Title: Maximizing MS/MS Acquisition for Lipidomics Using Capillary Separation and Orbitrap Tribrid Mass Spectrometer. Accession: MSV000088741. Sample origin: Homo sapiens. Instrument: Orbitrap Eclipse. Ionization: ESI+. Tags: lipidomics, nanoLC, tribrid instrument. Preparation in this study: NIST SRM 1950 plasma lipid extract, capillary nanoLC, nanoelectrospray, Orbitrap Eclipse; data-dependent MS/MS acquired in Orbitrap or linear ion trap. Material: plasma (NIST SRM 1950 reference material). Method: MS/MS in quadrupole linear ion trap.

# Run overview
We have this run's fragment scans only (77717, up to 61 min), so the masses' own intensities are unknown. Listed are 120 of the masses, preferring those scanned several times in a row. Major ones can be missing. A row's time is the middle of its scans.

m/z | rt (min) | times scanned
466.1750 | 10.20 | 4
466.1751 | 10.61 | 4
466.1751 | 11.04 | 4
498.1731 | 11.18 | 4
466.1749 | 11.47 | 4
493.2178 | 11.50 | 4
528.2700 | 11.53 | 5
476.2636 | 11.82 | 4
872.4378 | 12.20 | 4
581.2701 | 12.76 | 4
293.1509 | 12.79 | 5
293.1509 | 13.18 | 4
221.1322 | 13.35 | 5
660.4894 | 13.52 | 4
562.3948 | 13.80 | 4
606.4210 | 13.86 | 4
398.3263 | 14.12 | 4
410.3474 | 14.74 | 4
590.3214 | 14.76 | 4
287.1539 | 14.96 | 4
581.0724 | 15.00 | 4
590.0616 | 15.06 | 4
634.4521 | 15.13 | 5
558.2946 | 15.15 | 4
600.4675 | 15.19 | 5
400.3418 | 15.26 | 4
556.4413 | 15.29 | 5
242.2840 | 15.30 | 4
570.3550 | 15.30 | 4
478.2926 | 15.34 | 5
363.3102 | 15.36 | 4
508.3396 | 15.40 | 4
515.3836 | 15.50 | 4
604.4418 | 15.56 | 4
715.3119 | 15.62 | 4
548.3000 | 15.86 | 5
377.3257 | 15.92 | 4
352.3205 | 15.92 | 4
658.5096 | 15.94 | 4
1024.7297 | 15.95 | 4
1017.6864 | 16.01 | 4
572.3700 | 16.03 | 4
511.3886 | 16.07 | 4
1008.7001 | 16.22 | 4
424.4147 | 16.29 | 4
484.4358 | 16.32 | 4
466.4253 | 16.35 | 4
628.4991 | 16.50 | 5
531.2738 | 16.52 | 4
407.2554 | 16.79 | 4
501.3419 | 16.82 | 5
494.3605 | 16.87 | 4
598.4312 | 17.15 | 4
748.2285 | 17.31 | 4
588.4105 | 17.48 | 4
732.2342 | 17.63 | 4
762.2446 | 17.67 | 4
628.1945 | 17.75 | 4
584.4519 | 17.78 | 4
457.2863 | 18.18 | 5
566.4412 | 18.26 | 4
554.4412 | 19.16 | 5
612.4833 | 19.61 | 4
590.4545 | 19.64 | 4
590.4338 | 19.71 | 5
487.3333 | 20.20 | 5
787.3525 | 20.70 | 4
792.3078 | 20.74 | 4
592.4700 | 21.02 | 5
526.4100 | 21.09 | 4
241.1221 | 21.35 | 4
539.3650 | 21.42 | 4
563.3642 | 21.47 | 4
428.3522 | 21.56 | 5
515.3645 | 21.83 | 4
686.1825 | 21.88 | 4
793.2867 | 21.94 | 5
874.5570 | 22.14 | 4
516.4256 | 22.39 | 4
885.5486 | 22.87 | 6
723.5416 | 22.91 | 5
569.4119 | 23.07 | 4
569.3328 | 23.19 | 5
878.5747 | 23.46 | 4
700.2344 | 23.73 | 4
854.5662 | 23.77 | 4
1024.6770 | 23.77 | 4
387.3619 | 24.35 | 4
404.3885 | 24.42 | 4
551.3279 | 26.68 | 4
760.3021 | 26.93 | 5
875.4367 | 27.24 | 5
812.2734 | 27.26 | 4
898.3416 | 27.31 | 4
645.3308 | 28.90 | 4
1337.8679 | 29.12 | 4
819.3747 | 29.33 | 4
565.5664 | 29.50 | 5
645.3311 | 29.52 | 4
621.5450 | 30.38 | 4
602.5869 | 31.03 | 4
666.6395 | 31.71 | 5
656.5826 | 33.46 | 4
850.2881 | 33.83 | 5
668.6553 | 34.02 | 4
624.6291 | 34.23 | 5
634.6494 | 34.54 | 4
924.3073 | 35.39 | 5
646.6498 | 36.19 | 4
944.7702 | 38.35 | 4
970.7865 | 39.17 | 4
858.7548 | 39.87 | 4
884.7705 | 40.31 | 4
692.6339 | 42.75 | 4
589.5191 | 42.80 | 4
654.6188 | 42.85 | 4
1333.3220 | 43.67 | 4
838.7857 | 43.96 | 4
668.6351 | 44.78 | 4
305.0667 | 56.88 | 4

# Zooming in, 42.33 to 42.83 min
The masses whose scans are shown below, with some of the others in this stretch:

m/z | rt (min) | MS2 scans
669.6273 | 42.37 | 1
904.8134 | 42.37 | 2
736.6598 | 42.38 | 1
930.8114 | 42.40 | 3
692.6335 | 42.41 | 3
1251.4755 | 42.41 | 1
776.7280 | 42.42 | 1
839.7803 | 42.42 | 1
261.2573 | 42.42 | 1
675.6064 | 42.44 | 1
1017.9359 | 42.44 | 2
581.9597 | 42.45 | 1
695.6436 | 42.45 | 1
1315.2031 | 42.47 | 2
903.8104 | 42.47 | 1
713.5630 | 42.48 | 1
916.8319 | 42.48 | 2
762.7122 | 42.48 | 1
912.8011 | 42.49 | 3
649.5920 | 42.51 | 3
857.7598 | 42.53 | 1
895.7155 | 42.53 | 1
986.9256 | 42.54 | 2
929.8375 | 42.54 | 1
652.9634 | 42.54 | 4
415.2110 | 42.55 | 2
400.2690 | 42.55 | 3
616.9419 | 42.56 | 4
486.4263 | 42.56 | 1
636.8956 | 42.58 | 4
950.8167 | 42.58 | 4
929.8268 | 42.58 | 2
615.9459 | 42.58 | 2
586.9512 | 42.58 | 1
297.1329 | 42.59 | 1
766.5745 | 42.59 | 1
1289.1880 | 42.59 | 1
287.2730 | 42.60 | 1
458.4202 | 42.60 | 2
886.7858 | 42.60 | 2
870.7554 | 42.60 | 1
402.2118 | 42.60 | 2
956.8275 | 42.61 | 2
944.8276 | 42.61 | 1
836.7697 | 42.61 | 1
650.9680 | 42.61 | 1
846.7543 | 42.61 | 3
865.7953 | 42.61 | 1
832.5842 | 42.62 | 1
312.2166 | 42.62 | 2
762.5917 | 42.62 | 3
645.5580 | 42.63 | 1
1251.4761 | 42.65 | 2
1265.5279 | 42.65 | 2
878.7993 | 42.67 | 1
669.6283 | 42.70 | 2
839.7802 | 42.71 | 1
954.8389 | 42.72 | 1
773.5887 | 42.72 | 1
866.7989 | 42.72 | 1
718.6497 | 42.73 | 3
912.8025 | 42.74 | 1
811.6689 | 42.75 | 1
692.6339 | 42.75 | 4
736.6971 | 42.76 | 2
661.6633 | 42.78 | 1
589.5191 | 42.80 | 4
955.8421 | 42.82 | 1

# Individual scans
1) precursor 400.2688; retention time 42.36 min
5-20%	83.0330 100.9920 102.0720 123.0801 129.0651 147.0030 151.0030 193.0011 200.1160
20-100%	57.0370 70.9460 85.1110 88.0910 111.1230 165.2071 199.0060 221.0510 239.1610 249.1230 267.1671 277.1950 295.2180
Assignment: Ion formula probably C21H38NO6+. Much of the strong signal is not assigned to this ion.

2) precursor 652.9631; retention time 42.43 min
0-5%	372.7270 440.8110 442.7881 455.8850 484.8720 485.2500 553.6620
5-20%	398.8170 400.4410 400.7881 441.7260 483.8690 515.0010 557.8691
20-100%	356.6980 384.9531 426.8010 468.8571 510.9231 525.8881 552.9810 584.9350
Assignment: Likely inorganic or metal-containing ion.

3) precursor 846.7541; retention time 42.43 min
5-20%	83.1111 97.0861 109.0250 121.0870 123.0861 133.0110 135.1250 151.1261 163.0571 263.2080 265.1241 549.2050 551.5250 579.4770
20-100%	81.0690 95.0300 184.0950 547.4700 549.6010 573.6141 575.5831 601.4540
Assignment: Ion formula probably C53H100NO6+.

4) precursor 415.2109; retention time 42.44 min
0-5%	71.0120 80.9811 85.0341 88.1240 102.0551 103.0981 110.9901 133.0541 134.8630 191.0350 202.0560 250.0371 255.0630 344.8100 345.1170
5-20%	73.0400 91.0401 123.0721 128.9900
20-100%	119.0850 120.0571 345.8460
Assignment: Formula: undetermined. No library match.

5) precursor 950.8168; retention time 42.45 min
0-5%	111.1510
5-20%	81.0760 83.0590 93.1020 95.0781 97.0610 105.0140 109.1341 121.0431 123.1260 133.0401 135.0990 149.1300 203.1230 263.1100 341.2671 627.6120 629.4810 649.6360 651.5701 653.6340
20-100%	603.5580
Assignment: Ion formula C61H108NO6+; adduct and structure open. Class: Glycerolipids.
Peak assignments:
  651.5701 C44H75O3+
  603.5580 C39H73NO3+•
  341.2671 C20H37O4+

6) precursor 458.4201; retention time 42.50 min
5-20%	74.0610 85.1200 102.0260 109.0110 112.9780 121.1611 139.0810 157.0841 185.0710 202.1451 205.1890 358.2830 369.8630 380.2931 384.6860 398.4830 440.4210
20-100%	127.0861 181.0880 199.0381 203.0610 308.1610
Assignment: Formula: undetermined. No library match.

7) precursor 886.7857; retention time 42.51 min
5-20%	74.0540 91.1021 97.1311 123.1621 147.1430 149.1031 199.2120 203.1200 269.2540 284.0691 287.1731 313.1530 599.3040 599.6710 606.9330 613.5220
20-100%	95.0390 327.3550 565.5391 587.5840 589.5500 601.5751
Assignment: Ion formula C56H104NO6+; adduct and structure open.

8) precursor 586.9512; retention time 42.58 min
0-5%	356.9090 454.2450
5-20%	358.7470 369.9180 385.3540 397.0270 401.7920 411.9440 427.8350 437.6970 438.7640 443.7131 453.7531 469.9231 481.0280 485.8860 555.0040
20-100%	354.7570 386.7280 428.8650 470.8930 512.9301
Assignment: Likely inorganic or metal-containing ion.

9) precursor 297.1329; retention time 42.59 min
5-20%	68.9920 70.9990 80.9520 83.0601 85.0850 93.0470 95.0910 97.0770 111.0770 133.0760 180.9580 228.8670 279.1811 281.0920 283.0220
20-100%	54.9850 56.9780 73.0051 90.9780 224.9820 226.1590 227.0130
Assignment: Formula: undetermined. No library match.

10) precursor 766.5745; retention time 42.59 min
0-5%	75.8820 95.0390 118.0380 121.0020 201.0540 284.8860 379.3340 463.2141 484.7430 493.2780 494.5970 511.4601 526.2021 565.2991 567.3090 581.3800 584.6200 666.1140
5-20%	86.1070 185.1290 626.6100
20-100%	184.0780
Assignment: Ion formula probably C44H81NO7P+. Much of the strong signal is not assigned to this ion.

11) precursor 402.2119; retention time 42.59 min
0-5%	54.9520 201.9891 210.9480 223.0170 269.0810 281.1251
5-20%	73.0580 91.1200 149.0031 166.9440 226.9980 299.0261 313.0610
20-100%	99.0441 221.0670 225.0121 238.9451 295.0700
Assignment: Likely siloxane background ion. A better scan would help confirm this.

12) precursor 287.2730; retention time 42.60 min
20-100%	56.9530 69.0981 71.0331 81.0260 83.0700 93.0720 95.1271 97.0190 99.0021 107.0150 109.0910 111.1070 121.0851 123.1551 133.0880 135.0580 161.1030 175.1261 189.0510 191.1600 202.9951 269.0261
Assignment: Formula: undetermined. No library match.

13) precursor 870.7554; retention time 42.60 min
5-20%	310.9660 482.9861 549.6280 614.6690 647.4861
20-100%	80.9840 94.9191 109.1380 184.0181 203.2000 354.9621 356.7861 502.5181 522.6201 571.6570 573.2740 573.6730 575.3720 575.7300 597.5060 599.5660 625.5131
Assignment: Ion formula probably C55H100NO6+.

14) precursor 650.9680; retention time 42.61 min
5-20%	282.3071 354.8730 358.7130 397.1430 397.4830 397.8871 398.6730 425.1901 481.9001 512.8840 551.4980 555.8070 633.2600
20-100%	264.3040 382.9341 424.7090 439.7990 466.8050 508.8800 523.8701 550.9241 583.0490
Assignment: Likely inorganic or metal-containing ion.

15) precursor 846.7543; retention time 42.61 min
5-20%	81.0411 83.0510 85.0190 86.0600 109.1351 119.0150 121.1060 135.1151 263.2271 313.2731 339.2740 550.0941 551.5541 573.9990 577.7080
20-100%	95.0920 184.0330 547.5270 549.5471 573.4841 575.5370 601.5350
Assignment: Ion formula C53H100NO6+; adduct and structure open. Class: Glycerolipids.
Peak assignments:
  575.5370 C38H71O3+
  573.4841 C37H65O4+
  313.2731 C19H37O3+

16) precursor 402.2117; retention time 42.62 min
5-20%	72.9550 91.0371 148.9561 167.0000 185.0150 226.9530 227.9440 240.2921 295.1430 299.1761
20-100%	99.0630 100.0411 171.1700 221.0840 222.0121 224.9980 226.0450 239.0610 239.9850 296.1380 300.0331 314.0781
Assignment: Likely siloxane background ion. A better scan would help confirm this.

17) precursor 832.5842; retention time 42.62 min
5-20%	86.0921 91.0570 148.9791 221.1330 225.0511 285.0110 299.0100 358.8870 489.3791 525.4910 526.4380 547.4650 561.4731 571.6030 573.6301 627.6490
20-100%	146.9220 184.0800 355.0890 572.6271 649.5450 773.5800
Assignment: Ion formula probably C48H83NO8P+. A better scan would help confirm this.

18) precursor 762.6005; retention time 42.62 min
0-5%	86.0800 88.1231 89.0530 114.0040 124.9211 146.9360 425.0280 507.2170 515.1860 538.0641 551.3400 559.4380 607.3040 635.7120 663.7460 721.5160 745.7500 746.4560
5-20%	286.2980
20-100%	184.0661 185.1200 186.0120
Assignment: Ion formula probably C42H85NO8P+.

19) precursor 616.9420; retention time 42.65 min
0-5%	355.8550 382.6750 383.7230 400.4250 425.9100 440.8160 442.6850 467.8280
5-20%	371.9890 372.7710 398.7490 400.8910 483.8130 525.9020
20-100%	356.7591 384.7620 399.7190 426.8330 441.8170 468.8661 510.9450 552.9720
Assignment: Likely inorganic or metal-containing ion.

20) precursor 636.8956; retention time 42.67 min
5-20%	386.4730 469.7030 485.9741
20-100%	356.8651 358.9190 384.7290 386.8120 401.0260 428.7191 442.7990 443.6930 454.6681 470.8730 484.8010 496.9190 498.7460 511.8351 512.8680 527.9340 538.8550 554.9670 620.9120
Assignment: Likely inorganic or metal-containing ion.

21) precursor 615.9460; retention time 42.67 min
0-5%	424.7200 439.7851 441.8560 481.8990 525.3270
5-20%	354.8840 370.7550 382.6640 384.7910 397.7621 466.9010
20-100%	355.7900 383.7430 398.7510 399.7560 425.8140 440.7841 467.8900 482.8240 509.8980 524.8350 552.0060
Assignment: Likely inorganic or metal-containing ion.

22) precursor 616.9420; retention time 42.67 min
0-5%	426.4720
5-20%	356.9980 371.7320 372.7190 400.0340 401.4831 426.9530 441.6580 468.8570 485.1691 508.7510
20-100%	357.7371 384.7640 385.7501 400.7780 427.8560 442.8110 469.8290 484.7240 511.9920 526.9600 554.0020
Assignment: Likely inorganic or metal-containing ion.

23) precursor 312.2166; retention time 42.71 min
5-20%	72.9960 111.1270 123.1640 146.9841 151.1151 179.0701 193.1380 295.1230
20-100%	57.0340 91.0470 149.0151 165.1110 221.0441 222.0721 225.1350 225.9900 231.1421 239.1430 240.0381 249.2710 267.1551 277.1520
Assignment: Ion formula probably C17H30NO4+. Much of the strong signal is not assigned to this ion.

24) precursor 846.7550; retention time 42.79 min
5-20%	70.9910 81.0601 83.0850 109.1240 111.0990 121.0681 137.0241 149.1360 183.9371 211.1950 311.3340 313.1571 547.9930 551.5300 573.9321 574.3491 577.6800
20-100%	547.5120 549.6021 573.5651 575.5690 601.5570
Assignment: Ion formula probably C53H100NO6+.

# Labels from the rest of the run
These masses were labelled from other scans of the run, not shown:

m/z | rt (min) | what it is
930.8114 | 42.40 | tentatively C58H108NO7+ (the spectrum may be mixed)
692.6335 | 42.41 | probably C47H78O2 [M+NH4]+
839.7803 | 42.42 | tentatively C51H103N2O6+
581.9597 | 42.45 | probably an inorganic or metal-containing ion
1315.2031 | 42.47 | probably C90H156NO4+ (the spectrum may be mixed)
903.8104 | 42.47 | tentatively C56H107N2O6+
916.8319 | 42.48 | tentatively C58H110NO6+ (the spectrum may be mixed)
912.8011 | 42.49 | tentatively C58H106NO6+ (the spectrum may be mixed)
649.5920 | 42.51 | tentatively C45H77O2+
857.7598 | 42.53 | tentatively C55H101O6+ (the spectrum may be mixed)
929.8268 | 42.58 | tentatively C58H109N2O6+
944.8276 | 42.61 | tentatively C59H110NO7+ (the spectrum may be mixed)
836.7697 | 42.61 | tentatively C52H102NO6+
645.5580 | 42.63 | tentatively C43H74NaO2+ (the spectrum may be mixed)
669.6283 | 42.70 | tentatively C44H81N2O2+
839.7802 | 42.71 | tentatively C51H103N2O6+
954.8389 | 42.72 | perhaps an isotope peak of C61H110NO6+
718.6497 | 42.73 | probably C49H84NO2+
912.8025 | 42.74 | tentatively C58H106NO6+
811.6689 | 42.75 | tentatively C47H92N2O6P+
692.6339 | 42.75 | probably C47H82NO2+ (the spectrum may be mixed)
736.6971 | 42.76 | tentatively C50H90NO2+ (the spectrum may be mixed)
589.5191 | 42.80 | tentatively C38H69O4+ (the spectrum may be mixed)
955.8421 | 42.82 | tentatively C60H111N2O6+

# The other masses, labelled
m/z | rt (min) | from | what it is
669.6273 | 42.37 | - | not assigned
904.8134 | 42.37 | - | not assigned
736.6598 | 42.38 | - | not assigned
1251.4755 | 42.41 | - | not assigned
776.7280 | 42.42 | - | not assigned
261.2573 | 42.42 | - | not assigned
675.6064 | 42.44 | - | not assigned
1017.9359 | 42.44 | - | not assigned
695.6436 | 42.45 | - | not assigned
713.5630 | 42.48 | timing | probably [M+K]+ of the molecule that gives 692.6335 (C47H78O2)
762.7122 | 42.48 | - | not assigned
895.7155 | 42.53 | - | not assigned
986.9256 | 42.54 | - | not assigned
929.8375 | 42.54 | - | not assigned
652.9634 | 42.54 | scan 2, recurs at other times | probably an inorganic or metal-containing ion (perhaps background, or a peak's tail)
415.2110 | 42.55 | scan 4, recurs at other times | not assigned (perhaps background, or a peak's tail)
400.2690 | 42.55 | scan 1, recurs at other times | tentatively C21H38NO6+ (the spectrum may be mixed) (perhaps background, or a peak's tail)
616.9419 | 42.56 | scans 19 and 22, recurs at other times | probably an inorganic or metal-containing ion (perhaps background, or a peak's tail)
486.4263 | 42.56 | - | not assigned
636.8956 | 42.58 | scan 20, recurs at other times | probably an inorganic or metal-containing ion (perhaps background, or a peak's tail)
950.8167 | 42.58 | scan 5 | C61H108NO6+
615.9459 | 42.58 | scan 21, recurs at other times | probably an inorganic or metal-containing ion (perhaps background, or a peak's tail)
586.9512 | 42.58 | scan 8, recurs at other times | probably an inorganic or metal-containing ion (perhaps background, or a peak's tail)
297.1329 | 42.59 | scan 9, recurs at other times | not assigned (perhaps background, or a peak's tail)
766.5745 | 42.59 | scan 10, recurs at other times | tentatively C44H81NO7P+ (the spectrum may be mixed) (perhaps background, or a peak's tail)
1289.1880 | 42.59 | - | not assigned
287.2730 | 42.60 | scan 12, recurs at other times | not assigned (perhaps background, or a peak's tail)
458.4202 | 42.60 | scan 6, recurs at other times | not assigned (perhaps background, or a peak's tail)
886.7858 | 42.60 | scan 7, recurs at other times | probably C56H104NO6+ (perhaps background, or a peak's tail)
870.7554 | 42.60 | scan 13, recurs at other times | tentatively C55H100NO6+ (perhaps background, or a peak's tail)
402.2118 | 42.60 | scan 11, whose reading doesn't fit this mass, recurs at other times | not assigned (perhaps background, or a peak's tail)
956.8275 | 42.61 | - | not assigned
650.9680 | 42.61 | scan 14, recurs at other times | probably an inorganic or metal-containing ion (perhaps background, or a peak's tail)
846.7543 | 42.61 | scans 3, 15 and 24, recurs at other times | tentatively C53H100NO6+ (perhaps background, or a peak's tail)
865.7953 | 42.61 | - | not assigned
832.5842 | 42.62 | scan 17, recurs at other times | tentatively C48H83NO8P+ (perhaps background, or a peak's tail)
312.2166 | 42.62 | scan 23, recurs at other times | tentatively C17H30NO4+ (the spectrum may be mixed) (perhaps background, or a peak's tail)
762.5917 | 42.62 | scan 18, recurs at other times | tentatively C42H85NO8P+ (perhaps background, or a peak's tail)
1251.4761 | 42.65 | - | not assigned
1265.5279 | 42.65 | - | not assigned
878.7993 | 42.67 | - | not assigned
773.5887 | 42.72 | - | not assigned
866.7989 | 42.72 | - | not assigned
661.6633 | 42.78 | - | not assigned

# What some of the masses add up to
- At 42.41 min, 2 masses probably come from one molecule, C47H78O2: 692.6335 [M+NH4]+ and 713.5630 [M+K]+.